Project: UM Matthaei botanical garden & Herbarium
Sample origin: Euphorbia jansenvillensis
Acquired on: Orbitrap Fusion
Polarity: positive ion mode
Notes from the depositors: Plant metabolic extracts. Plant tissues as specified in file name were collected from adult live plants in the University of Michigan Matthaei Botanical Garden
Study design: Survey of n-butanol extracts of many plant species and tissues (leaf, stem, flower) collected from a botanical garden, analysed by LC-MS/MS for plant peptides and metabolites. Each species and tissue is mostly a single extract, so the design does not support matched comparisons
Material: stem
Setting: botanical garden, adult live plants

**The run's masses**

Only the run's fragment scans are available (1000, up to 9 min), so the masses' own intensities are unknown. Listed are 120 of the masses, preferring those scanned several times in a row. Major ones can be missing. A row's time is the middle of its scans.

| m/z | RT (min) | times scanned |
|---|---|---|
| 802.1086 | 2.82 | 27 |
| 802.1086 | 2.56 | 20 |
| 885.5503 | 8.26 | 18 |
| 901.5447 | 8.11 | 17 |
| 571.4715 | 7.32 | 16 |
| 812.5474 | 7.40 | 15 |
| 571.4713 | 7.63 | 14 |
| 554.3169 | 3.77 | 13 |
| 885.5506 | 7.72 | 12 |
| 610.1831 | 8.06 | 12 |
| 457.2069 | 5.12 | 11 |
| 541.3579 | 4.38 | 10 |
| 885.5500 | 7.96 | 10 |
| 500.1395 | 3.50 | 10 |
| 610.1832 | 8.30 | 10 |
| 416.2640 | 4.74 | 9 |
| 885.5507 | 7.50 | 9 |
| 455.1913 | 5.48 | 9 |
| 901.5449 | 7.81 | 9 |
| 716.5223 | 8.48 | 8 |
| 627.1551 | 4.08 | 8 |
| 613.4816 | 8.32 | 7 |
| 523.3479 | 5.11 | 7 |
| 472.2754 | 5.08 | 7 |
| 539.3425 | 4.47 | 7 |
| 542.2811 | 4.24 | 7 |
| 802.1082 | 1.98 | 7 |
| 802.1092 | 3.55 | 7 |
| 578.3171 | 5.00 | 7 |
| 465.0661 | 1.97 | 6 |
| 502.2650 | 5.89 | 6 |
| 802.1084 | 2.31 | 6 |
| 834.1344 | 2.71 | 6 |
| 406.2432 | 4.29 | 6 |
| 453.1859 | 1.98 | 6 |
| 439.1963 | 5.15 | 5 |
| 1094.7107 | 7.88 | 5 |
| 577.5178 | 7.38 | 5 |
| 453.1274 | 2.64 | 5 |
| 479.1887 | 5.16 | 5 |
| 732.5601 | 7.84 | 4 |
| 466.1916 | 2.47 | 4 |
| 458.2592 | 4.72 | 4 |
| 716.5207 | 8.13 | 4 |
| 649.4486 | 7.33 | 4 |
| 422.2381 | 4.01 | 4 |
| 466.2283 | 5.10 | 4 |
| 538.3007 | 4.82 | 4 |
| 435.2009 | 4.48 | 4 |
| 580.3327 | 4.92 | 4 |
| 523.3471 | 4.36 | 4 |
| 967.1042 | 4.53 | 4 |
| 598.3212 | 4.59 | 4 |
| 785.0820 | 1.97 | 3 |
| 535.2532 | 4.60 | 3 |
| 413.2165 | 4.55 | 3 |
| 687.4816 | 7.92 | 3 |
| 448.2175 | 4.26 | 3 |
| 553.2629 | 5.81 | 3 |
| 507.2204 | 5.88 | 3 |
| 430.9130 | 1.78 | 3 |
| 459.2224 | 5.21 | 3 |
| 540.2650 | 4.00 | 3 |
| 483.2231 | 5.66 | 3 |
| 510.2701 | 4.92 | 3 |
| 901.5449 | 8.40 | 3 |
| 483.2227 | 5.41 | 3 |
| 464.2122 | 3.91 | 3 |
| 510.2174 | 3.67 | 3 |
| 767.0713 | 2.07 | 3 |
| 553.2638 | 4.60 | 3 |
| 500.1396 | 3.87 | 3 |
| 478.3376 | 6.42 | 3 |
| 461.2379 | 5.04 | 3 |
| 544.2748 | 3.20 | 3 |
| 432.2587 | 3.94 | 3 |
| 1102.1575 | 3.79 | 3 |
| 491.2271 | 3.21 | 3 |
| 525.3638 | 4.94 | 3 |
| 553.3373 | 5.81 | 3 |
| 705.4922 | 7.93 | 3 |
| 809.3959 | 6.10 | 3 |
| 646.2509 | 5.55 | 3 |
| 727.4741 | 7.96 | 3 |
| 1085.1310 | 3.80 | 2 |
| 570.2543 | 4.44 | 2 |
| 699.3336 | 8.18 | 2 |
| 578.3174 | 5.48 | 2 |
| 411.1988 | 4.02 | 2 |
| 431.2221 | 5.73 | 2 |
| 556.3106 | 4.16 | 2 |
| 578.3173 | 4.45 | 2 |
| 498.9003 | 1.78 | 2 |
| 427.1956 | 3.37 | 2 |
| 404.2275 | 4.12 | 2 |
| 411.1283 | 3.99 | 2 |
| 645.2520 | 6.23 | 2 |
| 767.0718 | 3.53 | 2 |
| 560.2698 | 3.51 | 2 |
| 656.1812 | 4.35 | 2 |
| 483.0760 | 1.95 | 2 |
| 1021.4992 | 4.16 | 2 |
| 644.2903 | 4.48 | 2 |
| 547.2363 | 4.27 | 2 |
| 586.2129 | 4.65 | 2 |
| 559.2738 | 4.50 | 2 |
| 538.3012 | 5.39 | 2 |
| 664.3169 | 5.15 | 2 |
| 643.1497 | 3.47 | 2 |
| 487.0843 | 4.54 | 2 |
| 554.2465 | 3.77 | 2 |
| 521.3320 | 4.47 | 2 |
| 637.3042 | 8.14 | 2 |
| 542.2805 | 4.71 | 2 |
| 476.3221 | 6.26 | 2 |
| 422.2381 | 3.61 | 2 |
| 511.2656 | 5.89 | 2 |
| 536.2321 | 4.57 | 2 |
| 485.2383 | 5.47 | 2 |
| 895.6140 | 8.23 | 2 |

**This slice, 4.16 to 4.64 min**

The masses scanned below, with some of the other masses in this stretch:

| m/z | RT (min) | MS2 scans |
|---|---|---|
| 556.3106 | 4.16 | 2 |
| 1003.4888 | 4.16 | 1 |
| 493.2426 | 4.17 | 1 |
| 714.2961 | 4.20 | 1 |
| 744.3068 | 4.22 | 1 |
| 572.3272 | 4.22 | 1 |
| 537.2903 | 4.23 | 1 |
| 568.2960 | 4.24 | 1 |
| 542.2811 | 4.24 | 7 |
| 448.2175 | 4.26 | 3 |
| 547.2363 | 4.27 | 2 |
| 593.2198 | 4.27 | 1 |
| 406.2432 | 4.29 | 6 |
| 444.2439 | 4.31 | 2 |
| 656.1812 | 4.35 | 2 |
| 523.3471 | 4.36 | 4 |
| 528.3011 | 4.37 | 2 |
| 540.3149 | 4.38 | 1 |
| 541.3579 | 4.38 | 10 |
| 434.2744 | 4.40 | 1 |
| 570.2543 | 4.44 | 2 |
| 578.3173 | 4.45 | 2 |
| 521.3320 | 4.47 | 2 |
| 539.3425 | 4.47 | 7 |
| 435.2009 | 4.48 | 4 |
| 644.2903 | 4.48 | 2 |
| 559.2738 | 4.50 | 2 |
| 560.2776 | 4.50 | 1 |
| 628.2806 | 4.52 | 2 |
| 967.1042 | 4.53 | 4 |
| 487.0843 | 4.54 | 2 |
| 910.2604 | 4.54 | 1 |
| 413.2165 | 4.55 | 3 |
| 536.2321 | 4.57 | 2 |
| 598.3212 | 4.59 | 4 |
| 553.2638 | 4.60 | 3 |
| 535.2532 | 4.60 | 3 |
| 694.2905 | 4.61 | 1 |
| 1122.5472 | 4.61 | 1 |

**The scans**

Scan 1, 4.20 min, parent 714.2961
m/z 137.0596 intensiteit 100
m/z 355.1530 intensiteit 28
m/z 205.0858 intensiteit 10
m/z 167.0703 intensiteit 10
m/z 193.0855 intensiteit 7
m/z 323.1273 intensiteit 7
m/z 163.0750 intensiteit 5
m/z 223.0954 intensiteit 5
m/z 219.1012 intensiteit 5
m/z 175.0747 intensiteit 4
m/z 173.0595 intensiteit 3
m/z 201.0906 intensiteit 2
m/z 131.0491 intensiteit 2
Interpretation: C33H48NO16+; most likely C33H44O16 as [M+NH4]+. No structure assigned.
Peak formulas, by exact mass: 355.1530 C21H23O5+ | 323.1273 C20H19O4+ | 219.1012 C13H15O3+ | 205.0858 C12H13O3+ | 193.0855 C11H13O3+ | 167.0703 C9H11O3+ | 163.0750 C10H11O2+ | 137.0596 C8H9O2+

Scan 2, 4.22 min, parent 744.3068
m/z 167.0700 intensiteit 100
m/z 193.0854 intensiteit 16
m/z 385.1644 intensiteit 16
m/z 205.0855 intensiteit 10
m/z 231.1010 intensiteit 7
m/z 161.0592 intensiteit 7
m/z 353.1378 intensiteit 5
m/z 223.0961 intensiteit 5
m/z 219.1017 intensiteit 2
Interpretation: C34H50NO17+; most likely C34H46O17 as [M+NH4]+. No structure assigned.
Chance of each structure for C34H46O17 [M+NH4]+: COc1cc(C=CCc2c(C=CCO)cc(OC)c(OC3OC(CO)C(O)C(O)C3O)c2OC)cc(OC)c1OC1OC(CO)C(O)C(O)C1O: 0.10 | COc1cc(C=CCc2c(C=CCOC3OC(CO)C(O)C(O)C3O)cc(OC)c(OC3OC(CO)C(O)C(O)C3O)c2OC)cc(OC)c1O (in silico): 0.04 | something else: 0.86
Peak formulas, by exact mass: 385.1644 C22H25O6+ | 353.1378 C21H21O5+ | 231.1010 C14H15O3+ | 223.0961 C12H15O4+ | 205.0855 C12H13O3+ | 193.0854 C11H13O3+ | 167.0700 C9H11O3+ | 161.0592 C10H9O2+

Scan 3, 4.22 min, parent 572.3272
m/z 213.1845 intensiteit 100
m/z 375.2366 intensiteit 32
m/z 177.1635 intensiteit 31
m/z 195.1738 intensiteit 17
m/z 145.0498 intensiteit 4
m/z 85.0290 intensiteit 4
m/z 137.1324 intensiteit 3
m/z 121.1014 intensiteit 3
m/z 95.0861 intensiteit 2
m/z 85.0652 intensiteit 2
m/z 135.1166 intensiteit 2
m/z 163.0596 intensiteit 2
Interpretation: C25H50NO13+; most likely C25H46O13 as [M+NH4]+. No structure assigned.
Peak formulas, by exact mass: 375.2366 C19H35O7+ | 213.1845 C13H25O2+ | 195.1738 C13H23O+ | 177.1635 C13H21+ | 145.0498 C6H9O4+

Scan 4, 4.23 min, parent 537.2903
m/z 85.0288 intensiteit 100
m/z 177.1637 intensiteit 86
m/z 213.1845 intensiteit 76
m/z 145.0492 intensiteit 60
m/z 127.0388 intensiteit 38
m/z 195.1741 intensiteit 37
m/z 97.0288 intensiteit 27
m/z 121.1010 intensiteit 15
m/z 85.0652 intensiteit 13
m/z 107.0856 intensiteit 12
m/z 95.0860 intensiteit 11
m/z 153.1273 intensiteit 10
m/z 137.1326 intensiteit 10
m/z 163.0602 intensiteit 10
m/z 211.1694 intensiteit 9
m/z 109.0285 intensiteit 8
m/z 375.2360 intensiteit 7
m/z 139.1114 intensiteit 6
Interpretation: Ion formula C25H45O12+; adduct and structure open.
Peak formulas, by exact mass: 213.1845 C13H25O2+ | 211.1694 C13H23O2+ | 195.1741 C13H23O+ | 177.1637 C13H21+ | 163.0602 C6H11O5+ | 153.1273 C10H17O+ | 145.0492 C6H9O4+ | 139.1114 C9H15O+ | 137.1326 C10H17+ | 127.0388 C6H7O3+ | 121.1010 C9H13+ | 109.0285 C6H5O2+ | 107.0856 C8H11+ | 97.0288 C5H5O2+ | 95.0860 C7H11+ | 85.0652 C5H9O+ | 85.0288 C4H5O2+

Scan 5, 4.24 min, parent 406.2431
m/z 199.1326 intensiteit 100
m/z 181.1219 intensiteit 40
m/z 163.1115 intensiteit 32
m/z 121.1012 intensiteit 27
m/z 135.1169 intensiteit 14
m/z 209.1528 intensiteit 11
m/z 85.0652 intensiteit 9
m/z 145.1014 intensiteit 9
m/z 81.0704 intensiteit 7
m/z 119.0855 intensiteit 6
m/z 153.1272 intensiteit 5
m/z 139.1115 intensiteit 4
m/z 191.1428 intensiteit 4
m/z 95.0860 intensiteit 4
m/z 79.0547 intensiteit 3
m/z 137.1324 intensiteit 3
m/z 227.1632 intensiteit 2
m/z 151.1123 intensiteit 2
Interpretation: C19H36NO8+; most likely C19H32O8 as [M+NH4]+. No structure assigned.
Peak formulas, by exact mass: 209.1528 C13H21O2+ | 199.1326 C11H19O3+ | 191.1428 C13H19O+ | 181.1219 C11H17O2+ | 163.1115 C11H15O+ | 153.1272 C10H17O+ | 145.1014 C11H13+ | 139.1115 C9H15O+ | 135.1169 C10H15+ | 121.1012 C9H13+ | 119.0855 C9H11+ | 85.0652 C5H9O+ | 81.0704 C6H9+

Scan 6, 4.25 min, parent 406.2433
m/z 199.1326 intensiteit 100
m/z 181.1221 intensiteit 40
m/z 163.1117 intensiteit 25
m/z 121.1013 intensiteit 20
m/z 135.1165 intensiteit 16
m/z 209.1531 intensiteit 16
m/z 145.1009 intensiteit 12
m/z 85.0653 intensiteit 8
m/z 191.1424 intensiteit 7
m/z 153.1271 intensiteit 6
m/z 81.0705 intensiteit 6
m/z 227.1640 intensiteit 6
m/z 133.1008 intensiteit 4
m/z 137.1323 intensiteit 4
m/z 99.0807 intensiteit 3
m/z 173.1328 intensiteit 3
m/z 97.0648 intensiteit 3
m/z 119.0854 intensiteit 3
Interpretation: C19H36NO8+; most likely C19H32O8 as [M+NH4]+. No structure assigned.
Peak formulas, by exact mass: 227.1640 C13H23O3+ | 209.1531 C13H21O2+ | 199.1326 C11H19O3+ | 191.1424 C13H19O+ | 181.1221 C11H17O2+ | 163.1117 C11H15O+ | 153.1271 C10H17O+ | 145.1009 C11H13+ | 135.1165 C10H15+ | 121.1013 C9H13+ | 85.0653 C5H9O+ | 81.0705 C6H9+

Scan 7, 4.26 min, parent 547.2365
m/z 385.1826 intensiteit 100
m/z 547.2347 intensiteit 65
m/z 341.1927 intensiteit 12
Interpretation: Best ion formula, uncertain: C23H40NaO13+.
Peak formulas, by exact mass: 547.2347 C23H40NaO13+ precursor | 385.1826 C17H30NaO8+ | 341.1927 C16H30NaO6+

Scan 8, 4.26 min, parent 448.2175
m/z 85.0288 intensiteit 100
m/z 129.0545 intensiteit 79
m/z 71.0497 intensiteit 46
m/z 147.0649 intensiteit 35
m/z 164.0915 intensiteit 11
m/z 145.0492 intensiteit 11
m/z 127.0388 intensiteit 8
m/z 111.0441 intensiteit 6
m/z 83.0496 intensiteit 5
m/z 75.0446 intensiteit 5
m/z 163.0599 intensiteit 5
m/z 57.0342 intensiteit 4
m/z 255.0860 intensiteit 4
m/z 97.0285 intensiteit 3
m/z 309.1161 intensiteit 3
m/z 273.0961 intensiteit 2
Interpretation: [M+NH4]+ of C20H30O10; a weak lead is CC1OC(OC2C(O)C(CO)OC(OCCc3ccccc3)C2O)C(O)C(O)C1O or something close to it. Class: Organooxygen compounds.
Peak formulas, by exact mass: 164.0915 C6H14NO4+ | 163.0599 C6H11O5+ | 147.0649 C6H11O4+ | 145.0492 C6H9O4+ | 129.0545 C6H9O3+ | 127.0388 C6H7O3+ | 111.0441 C6H7O2+ | 85.0288 C4H5O2+ | 83.0496 C5H7O+ | 75.0446 C3H7O2+ | 71.0497 C4H7O+ | 57.0342 C3H5O+

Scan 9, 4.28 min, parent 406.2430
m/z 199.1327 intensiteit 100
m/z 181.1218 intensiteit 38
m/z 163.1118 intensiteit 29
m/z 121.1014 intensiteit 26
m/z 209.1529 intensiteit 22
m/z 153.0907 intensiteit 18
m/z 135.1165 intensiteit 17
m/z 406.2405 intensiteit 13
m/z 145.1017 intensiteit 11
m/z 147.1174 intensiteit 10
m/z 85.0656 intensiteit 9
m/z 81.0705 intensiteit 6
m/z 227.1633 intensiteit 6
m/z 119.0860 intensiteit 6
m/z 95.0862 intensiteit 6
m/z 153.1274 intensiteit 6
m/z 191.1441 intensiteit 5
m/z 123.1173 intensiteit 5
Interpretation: C19H36NO8+; most likely C19H32O8 as [M+NH4]+. No structure assigned.
Peak formulas, by exact mass: 406.2405 C19H36NO8+ precursor | 227.1633 C13H23O3+ | 209.1529 C13H21O2+ | 199.1327 C11H19O3+ | 181.1218 C11H17O2+ | 163.1118 C11H15O+ | 153.1274 C10H17O+ | 153.0907 C9H13O2+ | 147.1174 C11H15+ | 145.1017 C11H13+ | 135.1165 C10H15+ | 123.1173 C9H15+ | 121.1014 C9H13+ | 119.0860 C9H11+ | 95.0862 C7H11+ | 85.0656 C5H9O+ | 81.0705 C6H9+

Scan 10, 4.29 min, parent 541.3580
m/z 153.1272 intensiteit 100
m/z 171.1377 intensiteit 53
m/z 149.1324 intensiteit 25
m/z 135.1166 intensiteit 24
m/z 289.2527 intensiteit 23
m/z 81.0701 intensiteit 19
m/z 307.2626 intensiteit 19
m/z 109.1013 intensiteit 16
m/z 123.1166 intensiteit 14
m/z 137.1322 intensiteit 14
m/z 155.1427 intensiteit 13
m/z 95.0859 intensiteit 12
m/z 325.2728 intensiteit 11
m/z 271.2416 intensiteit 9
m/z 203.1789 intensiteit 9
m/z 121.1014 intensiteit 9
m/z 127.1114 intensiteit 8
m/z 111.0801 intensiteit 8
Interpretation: C26H53O11+; most likely C26H52O11 as [M+H]+. No structure assigned. A better scan would help confirm this.
Peak formulas, by exact mass: 289.2527 C20H33O+ | 271.2416 C20H31+ | 203.1789 C15H23+ | 171.1377 C10H19O2+ | 155.1427 C10H19O+ | 153.1272 C10H17O+ | 149.1324 C11H17+ | 137.1322 C10H17+ | 135.1166 C10H15+ | 127.1114 C8H15O+ | 123.1166 C9H15+ | 121.1014 C9H13+ | 111.0801 C7H11O+ | 109.1013 C8H13+ | 95.0859 C7H11+ | 81.0701 C6H9+

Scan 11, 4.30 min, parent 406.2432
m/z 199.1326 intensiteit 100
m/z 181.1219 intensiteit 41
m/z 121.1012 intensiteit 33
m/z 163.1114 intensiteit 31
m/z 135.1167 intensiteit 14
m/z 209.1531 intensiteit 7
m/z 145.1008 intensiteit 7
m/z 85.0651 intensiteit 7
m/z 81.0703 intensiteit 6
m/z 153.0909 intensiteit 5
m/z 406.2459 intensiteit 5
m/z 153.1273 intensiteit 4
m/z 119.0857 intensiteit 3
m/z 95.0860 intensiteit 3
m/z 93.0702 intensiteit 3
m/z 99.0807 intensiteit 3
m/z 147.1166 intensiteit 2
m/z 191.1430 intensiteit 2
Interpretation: C19H36NO8+; most likely C19H32O8 as [M+NH4]+. No structure assigned.
Peak formulas, by exact mass: 406.2459 C19H36NO8+ precursor | 209.1531 C13H21O2+ | 199.1326 C11H19O3+ | 181.1219 C11H17O2+ | 163.1114 C11H15O+ | 153.0909 C9H13O2+ | 145.1008 C11H13+ | 135.1167 C10H15+ | 121.1012 C9H13+ | 85.0651 C5H9O+ | 81.0703 C6H9+

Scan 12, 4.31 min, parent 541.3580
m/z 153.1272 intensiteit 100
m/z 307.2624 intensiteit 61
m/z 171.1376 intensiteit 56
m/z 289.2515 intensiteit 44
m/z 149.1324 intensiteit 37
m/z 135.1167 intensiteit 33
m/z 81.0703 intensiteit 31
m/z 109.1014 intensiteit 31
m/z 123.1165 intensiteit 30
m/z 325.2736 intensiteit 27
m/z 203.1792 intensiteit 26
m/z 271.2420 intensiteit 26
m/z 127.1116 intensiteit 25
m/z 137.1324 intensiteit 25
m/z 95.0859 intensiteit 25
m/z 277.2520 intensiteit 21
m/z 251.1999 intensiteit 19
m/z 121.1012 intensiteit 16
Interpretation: C26H53O11+; most likely C26H52O11 as [M+H]+. No structure assigned. A better scan would help confirm this.
Peak formulas, by exact mass: 289.2515 C20H33O+ | 277.2520 C19H33O+ | 271.2420 C20H31+ | 251.1999 C16H27O2+ | 203.1792 C15H23+ | 171.1376 C10H19O2+ | 153.1272 C10H17O+ | 149.1324 C11H17+ | 137.1324 C10H17+ | 135.1167 C10H15+ | 127.1116 C8H15O+ | 123.1165 C9H15+ | 121.1012 C9H13+ | 109.1014 C8H13+ | 95.0859 C7H11+ | 81.0703 C6H9+

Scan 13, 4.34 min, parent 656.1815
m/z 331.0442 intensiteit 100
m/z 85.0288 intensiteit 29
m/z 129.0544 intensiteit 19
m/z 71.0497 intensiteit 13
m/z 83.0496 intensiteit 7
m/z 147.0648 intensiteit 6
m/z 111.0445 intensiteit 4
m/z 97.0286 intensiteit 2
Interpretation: Ion formula C28H34NO17+; adduct and structure open. Class: Tannins.
Peak formulas, by exact mass: 331.0442 C16H11O8+ | 147.0648 C6H11O4+ | 129.0544 C6H9O3+ | 85.0288 C4H5O2+ | 83.0496 C5H7O+ | 71.0497 C4H7O+

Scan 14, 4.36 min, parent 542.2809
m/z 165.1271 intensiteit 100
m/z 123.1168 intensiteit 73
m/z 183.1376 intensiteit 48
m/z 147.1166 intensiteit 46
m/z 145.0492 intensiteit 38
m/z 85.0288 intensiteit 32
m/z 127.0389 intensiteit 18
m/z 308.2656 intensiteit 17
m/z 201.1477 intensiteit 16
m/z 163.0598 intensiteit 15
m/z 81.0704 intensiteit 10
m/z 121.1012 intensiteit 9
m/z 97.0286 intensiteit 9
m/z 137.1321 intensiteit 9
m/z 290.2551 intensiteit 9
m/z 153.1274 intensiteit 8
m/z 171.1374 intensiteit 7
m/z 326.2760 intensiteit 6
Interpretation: C23H44NO13+; most likely C23H40O13 as [M+NH4]+. No structure assigned.
Peak formulas, by exact mass: 201.1477 C11H21O3+ | 183.1376 C11H19O2+ | 171.1374 C10H19O2+ | 165.1271 C11H17O+ | 163.0598 C6H11O5+ | 153.1274 C10H17O+ | 147.1166 C11H15+ | 145.0492 C6H9O4+ | 137.1321 C10H17+ | 127.0389 C6H7O3+ | 123.1168 C9H15+ | 121.1012 C9H13+ | 97.0286 C5H5O2+ | 85.0288 C4H5O2+ | 81.0704 C6H9+

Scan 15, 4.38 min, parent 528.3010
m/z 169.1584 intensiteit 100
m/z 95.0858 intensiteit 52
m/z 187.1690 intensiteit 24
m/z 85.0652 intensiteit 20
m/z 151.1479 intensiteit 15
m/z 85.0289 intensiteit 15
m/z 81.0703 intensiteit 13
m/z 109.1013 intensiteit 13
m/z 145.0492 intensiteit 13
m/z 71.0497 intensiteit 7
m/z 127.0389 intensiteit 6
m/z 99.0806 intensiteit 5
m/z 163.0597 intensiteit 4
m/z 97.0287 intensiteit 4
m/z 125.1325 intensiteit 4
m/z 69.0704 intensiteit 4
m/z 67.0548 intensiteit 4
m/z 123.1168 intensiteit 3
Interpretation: C23H46NO12+; most likely C23H42O12 as [M+NH4]+. No structure assigned.
Peak formulas, by exact mass: 187.1690 C11H23O2+ | 169.1584 C11H21O+ | 163.0597 C6H11O5+ | 151.1479 C11H19+ | 145.0492 C6H9O4+ | 127.0389 C6H7O3+ | 109.1013 C8H13+ | 99.0806 C6H11O+ | 95.0858 C7H11+ | 85.0652 C5H9O+ | 85.0289 C4H5O2+ | 81.0703 C6H9+ | 71.0497 C4H7O+

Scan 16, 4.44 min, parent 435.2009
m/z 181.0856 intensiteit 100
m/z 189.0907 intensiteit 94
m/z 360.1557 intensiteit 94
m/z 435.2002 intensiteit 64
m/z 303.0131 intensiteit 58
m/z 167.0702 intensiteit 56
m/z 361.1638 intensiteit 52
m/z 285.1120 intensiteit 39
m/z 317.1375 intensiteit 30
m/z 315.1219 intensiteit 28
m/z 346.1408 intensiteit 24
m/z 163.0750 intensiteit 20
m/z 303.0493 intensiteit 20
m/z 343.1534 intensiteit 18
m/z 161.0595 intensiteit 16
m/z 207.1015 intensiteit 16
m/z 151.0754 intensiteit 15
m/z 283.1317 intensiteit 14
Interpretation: Ion formula C23H31O8+; adduct and structure open.
Peak formulas, by exact mass: 435.2002 C23H31O8+ precursor | 361.1638 C20H25O6+ (loss of C3H6O2) | 360.1557 C20H24O6+• | 346.1408 C19H22O6+• | 343.1534 C20H23O5+ (loss of C3H8O3) | 317.1375 C18H21O5+ | 315.1219 C18H19O5+ | 285.1120 C17H17O4+ | 283.1317 C18H19O3+ | 207.1015 C12H15O3+ | 189.0907 C12H13O2+ | 181.0856 C10H13O3+ | 167.0702 C9H11O3+ | 163.0750 C10H11O2+ | 161.0595 C10H9O2+ | 151.0754 C9H11O2+

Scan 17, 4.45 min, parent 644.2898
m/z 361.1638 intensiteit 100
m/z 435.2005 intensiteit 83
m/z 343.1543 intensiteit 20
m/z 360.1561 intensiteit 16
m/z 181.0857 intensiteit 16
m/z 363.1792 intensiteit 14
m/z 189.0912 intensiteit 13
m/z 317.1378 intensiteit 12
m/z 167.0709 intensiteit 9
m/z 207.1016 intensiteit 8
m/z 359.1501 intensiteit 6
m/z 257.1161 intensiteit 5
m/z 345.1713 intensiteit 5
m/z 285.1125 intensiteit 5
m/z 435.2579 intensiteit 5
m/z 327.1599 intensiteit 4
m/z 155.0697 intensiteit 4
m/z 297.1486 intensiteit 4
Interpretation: C30H46NO14+; most likely C30H42O14 as [M+NH4]+. No structure assigned.
Chance of each structure for C30H42O14 [M+NH4]+: COc1cc(C2Oc3c(OC)cc(CCCO)cc3C2COC2OC(CO)C(O)C(O)C2O)cc(OC)c1OC(CO)CO: 0.34 | something else: 0.66
Peak formulas, by exact mass: 435.2579 C21H39O9+ | 435.2005 C23H31O8+ | 363.1792 C20H27O6+ | 361.1638 C20H25O6+ | 360.1561 C20H24O6+• | 359.1501 C20H23O6+ | 343.1543 C20H23O5+ | 327.1599 C20H23O4+ | 317.1378 C18H21O5+ | 285.1125 C17H17O4+ | 207.1016 C12H15O3+ | 189.0912 C12H13O2+ | 181.0857 C10H13O3+ | 167.0709 C9H11O3+ | 155.0697 C8H11O3+

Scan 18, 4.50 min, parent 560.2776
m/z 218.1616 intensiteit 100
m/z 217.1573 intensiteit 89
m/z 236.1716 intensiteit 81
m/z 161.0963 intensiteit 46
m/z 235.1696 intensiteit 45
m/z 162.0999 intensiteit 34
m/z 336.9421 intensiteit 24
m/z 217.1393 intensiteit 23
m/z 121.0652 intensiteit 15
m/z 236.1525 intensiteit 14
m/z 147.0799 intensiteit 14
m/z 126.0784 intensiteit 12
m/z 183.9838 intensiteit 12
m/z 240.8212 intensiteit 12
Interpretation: Ion formula C27H43O12+; adduct and structure open. What was isolated is the M+1 isotope of that ion.

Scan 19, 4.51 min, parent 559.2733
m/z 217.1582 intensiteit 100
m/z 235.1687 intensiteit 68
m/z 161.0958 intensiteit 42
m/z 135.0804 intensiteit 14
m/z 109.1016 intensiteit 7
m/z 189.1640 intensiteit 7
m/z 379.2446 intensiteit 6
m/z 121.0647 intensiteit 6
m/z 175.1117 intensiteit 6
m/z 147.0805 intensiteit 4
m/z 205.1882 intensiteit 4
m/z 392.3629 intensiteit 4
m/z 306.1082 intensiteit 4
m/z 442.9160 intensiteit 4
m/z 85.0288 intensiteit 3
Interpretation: C27H43O12+; most likely C27H42O12 as [M+H]+. No structure assigned.
Peak formulas, by exact mass: 235.1687 C15H23O2+ | 217.1582 C15H21O+ | 189.1640 C14H21+ | 175.1117 C12H15O+ | 161.0958 C11H13O+ | 147.0805 C10H11O+ | 135.0804 C9H11O+ | 121.0647 C8H9O+ | 109.1016 C8H13+

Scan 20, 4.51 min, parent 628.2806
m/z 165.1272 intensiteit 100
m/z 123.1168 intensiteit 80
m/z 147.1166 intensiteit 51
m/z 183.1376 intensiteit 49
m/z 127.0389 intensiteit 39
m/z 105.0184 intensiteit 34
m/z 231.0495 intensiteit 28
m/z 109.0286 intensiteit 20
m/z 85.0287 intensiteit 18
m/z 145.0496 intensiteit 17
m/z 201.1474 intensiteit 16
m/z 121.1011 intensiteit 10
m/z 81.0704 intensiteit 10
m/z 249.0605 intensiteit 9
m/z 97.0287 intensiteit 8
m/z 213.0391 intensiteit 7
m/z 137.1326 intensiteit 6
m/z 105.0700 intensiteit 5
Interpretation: Ion formula C26H46NO16+; adduct and structure open.
Peak formulas, by exact mass: 249.0605 C9H13O8+ | 231.0495 C9H11O7+ | 213.0391 C9H9O6+ | 183.1376 C11H19O2+ | 165.1272 C11H17O+ | 147.1166 C11H15+ | 145.0496 C6H9O4+ | 137.1326 C10H17+ | 127.0389 C6H7O3+ | 123.1168 C9H15+ | 121.1011 C9H13+ | 109.0286 C6H5O2+ | 105.0700 C8H9+ | 105.0184 C3H5O4+ | 97.0287 C5H5O2+ | 85.0287 C4H5O2+ | 81.0704 C6H9+

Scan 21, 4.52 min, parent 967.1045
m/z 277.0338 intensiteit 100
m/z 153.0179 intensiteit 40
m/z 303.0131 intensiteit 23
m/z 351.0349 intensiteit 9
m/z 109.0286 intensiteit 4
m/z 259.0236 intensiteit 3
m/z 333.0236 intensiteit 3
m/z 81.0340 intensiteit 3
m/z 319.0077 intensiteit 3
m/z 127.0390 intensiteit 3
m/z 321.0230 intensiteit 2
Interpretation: Ion formula C42H31O27+; adduct and structure open. Class: Tannins.
Peak formulas, by exact mass: 351.0349 C15H11O10+ | 277.0338 C13H9O7+ | 153.0179 C7H5O4+

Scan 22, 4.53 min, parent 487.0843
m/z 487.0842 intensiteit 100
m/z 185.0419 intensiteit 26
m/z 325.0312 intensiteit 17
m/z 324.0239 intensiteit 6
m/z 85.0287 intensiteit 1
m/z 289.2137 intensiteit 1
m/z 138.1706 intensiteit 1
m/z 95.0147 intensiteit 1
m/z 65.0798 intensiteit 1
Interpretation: Ion formula C21H20NaO12+; adduct and structure open. Class: Flavonoids. May be an in-source fragment.
Peak formulas, by exact mass: 487.0842 C21H20NaO12+ precursor | 325.0312 C15H10NaO7+ | 324.0239 C15H9NaO7+• | 185.0419 C6H10NaO5+

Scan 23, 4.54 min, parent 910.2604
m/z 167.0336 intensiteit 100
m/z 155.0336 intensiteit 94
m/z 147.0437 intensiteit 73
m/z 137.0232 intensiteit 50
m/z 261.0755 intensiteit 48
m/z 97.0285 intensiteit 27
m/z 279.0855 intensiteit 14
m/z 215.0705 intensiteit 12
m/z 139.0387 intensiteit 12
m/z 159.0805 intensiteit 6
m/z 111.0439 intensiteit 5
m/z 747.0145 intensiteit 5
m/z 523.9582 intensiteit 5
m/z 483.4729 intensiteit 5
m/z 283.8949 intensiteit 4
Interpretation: C40H48NO23+; most likely C40H44O23 as [M+NH4]+. No structure assigned.
Peak formulas, by exact mass: 279.0855 C14H15O6+ | 261.0755 C14H13O5+ | 215.0705 C13H11O3+ | 167.0336 C8H7O4+ | 159.0805 C11H11O+ | 155.0336 C7H7O4+ | 147.0437 C9H7O2+ | 139.0387 C7H7O3+ | 137.0232 C7H5O3+ | 111.0439 C6H7O2+ | 97.0285 C5H5O2+

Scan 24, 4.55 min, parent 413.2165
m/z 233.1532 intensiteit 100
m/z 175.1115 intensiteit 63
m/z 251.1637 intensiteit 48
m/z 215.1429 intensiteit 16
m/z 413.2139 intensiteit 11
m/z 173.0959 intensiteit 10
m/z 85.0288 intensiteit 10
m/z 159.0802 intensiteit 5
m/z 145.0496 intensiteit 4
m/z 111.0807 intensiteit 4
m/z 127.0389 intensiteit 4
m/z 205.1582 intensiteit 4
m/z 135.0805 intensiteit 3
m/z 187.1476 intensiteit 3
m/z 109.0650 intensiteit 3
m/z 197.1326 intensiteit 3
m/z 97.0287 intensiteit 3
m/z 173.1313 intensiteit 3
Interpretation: C21H33O8+; most likely C21H32O8 as [M+H]+. No structure assigned. Class: Prenol lipids.
Peak formulas, by exact mass: 413.2139 C21H33O8+ precursor | 251.1637 C15H23O3+ | 233.1532 C15H21O2+ | 215.1429 C15H19O+ | 175.1115 C12H15O+ | 173.0959 C12H13O+ | 159.0802 C11H11O+ | 145.0496 C6H9O4+ | 111.0807 C7H11O+ | 85.0288 C4H5O2+

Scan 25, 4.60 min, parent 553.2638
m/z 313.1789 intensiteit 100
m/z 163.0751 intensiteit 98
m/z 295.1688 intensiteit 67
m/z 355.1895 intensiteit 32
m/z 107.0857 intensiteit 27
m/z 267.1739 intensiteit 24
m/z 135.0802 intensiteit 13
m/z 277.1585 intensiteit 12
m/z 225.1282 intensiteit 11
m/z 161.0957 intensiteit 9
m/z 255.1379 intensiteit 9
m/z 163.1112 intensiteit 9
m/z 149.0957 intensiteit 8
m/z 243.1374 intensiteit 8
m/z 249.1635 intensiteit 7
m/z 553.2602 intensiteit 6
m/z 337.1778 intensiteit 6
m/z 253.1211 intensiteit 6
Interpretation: C28H41O11+; most likely C28H40O11 as [M+H]+. No structure assigned.
Chance of each structure for C28H40O11 [M+H]+: C=C1C(O)CC(OC(C)=O)C2(C)C(OC(C)=O)C(OC(C)=O)C3=C(C)C(O)CC3(C(C)(C)O)C(OC(C)=O)C12: 0.15 | something else: 0.85
Peak formulas, by exact mass: 553.2602 C28H41O11+ precursor | 355.1895 C22H27O4+ | 313.1789 C20H25O3+ | 295.1688 C20H23O2+ | 277.1585 C20H21O+ | 267.1739 C19H23O+ | 255.1379 C17H19O2+ | 249.1635 C19H21+ | 243.1374 C16H19O2+ | 225.1282 C16H17O+ | 163.1112 C11H15O+ | 163.0751 C10H11O2+ | 161.0957 C11H13O+ | 149.0957 C10H13O+ | 135.0802 C9H11O+ | 107.0857 C8H11+

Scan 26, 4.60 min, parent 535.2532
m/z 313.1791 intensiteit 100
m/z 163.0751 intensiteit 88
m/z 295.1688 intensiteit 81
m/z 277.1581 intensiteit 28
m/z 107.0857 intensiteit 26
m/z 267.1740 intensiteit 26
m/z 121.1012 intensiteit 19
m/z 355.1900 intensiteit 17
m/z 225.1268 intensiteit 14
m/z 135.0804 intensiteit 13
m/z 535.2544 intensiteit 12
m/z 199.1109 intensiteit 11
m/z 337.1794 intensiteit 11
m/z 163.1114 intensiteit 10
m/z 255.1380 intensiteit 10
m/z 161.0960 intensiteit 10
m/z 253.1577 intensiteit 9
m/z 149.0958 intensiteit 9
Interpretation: Appears at about the same time as scan 25, and together they fit one molecule, C28H40O11, as [M+H]+ there and [M+H-H2O]+ here. The ion is then C28H39O10+.
Peak formulas, by exact mass: 535.2544 C28H39O10+ precursor | 355.1900 C22H27O4+ | 337.1794 C22H25O3+ | 313.1791 C20H25O3+ | 295.1688 C20H23O2+ | 277.1581 C20H21O+ | 267.1740 C19H23O+ | 255.1380 C17H19O2+ | 253.1577 C18H21O+ | 225.1268 C16H17O+ | 199.1109 C14H15O+ | 163.1114 C11H15O+ | 163.0751 C10H11O2+ | 161.0960 C11H13O+ | 149.0958 C10H13O+ | 135.0804 C9H11O+ | 121.1012 C9H13+ | 107.0857 C8H11+

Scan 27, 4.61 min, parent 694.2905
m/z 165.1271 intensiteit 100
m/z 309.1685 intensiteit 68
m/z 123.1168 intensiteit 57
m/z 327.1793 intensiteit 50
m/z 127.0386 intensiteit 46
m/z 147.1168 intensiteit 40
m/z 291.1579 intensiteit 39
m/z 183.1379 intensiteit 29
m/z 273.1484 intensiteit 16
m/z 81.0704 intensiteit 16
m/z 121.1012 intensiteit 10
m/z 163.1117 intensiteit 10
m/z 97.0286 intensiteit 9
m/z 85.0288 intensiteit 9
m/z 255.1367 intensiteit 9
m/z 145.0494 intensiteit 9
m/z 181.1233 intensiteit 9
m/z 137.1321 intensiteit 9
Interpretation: Ion C30H48NO17+; neutral C30H44O17, RDBE 9; structure open.
Peak formulas, by exact mass: 327.1793 C17H27O6+ | 309.1685 C17H25O5+ | 291.1579 C17H23O4+ | 273.1484 C17H21O3+ | 183.1379 C11H19O2+ | 165.1271 C11H17O+ | 163.1117 C11H15O+ | 147.1168 C11H15+ | 145.0494 C6H9O4+ | 137.1321 C10H17+ | 127.0386 C6H7O3+ | 123.1168 C9H15+ | 121.1012 C9H13+ | 97.0286 C5H5O2+ | 85.0288 C4H5O2+ | 81.0704 C6H9+

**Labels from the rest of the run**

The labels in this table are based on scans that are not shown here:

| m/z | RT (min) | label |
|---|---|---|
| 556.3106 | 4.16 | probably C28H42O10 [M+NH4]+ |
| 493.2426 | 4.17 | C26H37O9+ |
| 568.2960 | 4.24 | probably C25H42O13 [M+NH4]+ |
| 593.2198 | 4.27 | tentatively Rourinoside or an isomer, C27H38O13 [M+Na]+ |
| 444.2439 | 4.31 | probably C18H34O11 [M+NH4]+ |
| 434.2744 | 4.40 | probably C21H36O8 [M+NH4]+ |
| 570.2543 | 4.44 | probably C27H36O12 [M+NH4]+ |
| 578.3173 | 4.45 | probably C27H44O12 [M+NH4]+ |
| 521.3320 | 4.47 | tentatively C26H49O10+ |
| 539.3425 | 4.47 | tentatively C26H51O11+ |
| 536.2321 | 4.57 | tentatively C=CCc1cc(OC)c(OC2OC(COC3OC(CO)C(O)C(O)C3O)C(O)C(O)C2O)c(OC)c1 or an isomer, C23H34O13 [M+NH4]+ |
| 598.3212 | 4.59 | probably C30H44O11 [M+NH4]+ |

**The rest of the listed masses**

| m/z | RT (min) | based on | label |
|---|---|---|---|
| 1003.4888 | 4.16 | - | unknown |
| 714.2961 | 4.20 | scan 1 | probably C33H44O16 [M+NH4]+ |
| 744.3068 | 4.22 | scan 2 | probably C34H46O17 [M+NH4]+ |
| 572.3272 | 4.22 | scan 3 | probably C25H46O13 [M+NH4]+ |
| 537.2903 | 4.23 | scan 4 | C25H45O12+ |
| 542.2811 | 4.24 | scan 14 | probably C23H40O13 [M+NH4]+ |
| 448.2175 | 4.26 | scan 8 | tentatively CC1OC(OC2C(O)C(CO)OC(OCCc3ccccc3)C2O)C(O)C(O)C1O or an isomer, C20H30O10 [M+NH4]+ |
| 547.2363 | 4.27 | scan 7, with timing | probably [M+Na]+ of the molecule that gives 542.2811 (C23H40O13) |
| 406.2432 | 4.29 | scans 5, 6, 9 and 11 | probably C19H32O8 [M+NH4]+ |
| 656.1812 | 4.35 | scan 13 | C28H34NO17+ |
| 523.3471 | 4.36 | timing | probably [M+H-H2O]+ of the molecule that gives 541.3579 (C26H52O11) |
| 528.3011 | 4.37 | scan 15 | probably C23H42O12 [M+NH4]+ |
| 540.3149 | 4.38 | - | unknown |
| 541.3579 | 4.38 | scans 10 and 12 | probably C26H52O11 [M+H]+ |
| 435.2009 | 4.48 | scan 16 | C23H31O8+ |
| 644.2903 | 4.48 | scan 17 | probably C30H42O14 [M+NH4]+ |
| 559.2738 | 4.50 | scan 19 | probably C27H42O12 [M+H]+ |
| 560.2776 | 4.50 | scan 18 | perhaps an isotope peak of C27H43O12+ |
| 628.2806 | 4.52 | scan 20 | C26H46NO16+ |
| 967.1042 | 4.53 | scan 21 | C42H31O27+ |
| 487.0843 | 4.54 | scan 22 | C21H20NaO12+ |
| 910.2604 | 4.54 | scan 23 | probably C40H44O23 [M+NH4]+ |
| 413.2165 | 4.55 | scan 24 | probably C21H32O8 [M+H]+ |
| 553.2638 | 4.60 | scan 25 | probably C28H40O11 [M+H]+ |
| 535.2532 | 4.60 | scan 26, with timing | probably [M+H-H2O]+ of the molecule that gives 553.2638 (C28H40O11) |
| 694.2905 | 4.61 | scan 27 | C30H48NO17+ |
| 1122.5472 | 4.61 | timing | probably [2M+NH4]+ of the molecule that gives 553.2638 (C28H40O11) |

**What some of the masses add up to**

- At 4.24 min, 2 masses probably come from one molecule, C23H40O13: 542.2811 [M+NH4]+ and 547.2363 [M+Na]+.
- At 4.38 min, 2 masses probably come from one molecule, C26H52O11: 541.3579 [M+H]+ and 523.3471 [M+H-H2O]+.
- At 4.60 min, 3 masses probably come from one molecule, C28H40O11: 553.2638 [M+H]+, 535.2532 [M+H-H2O]+ and 1122.5472 [2M+NH4]+.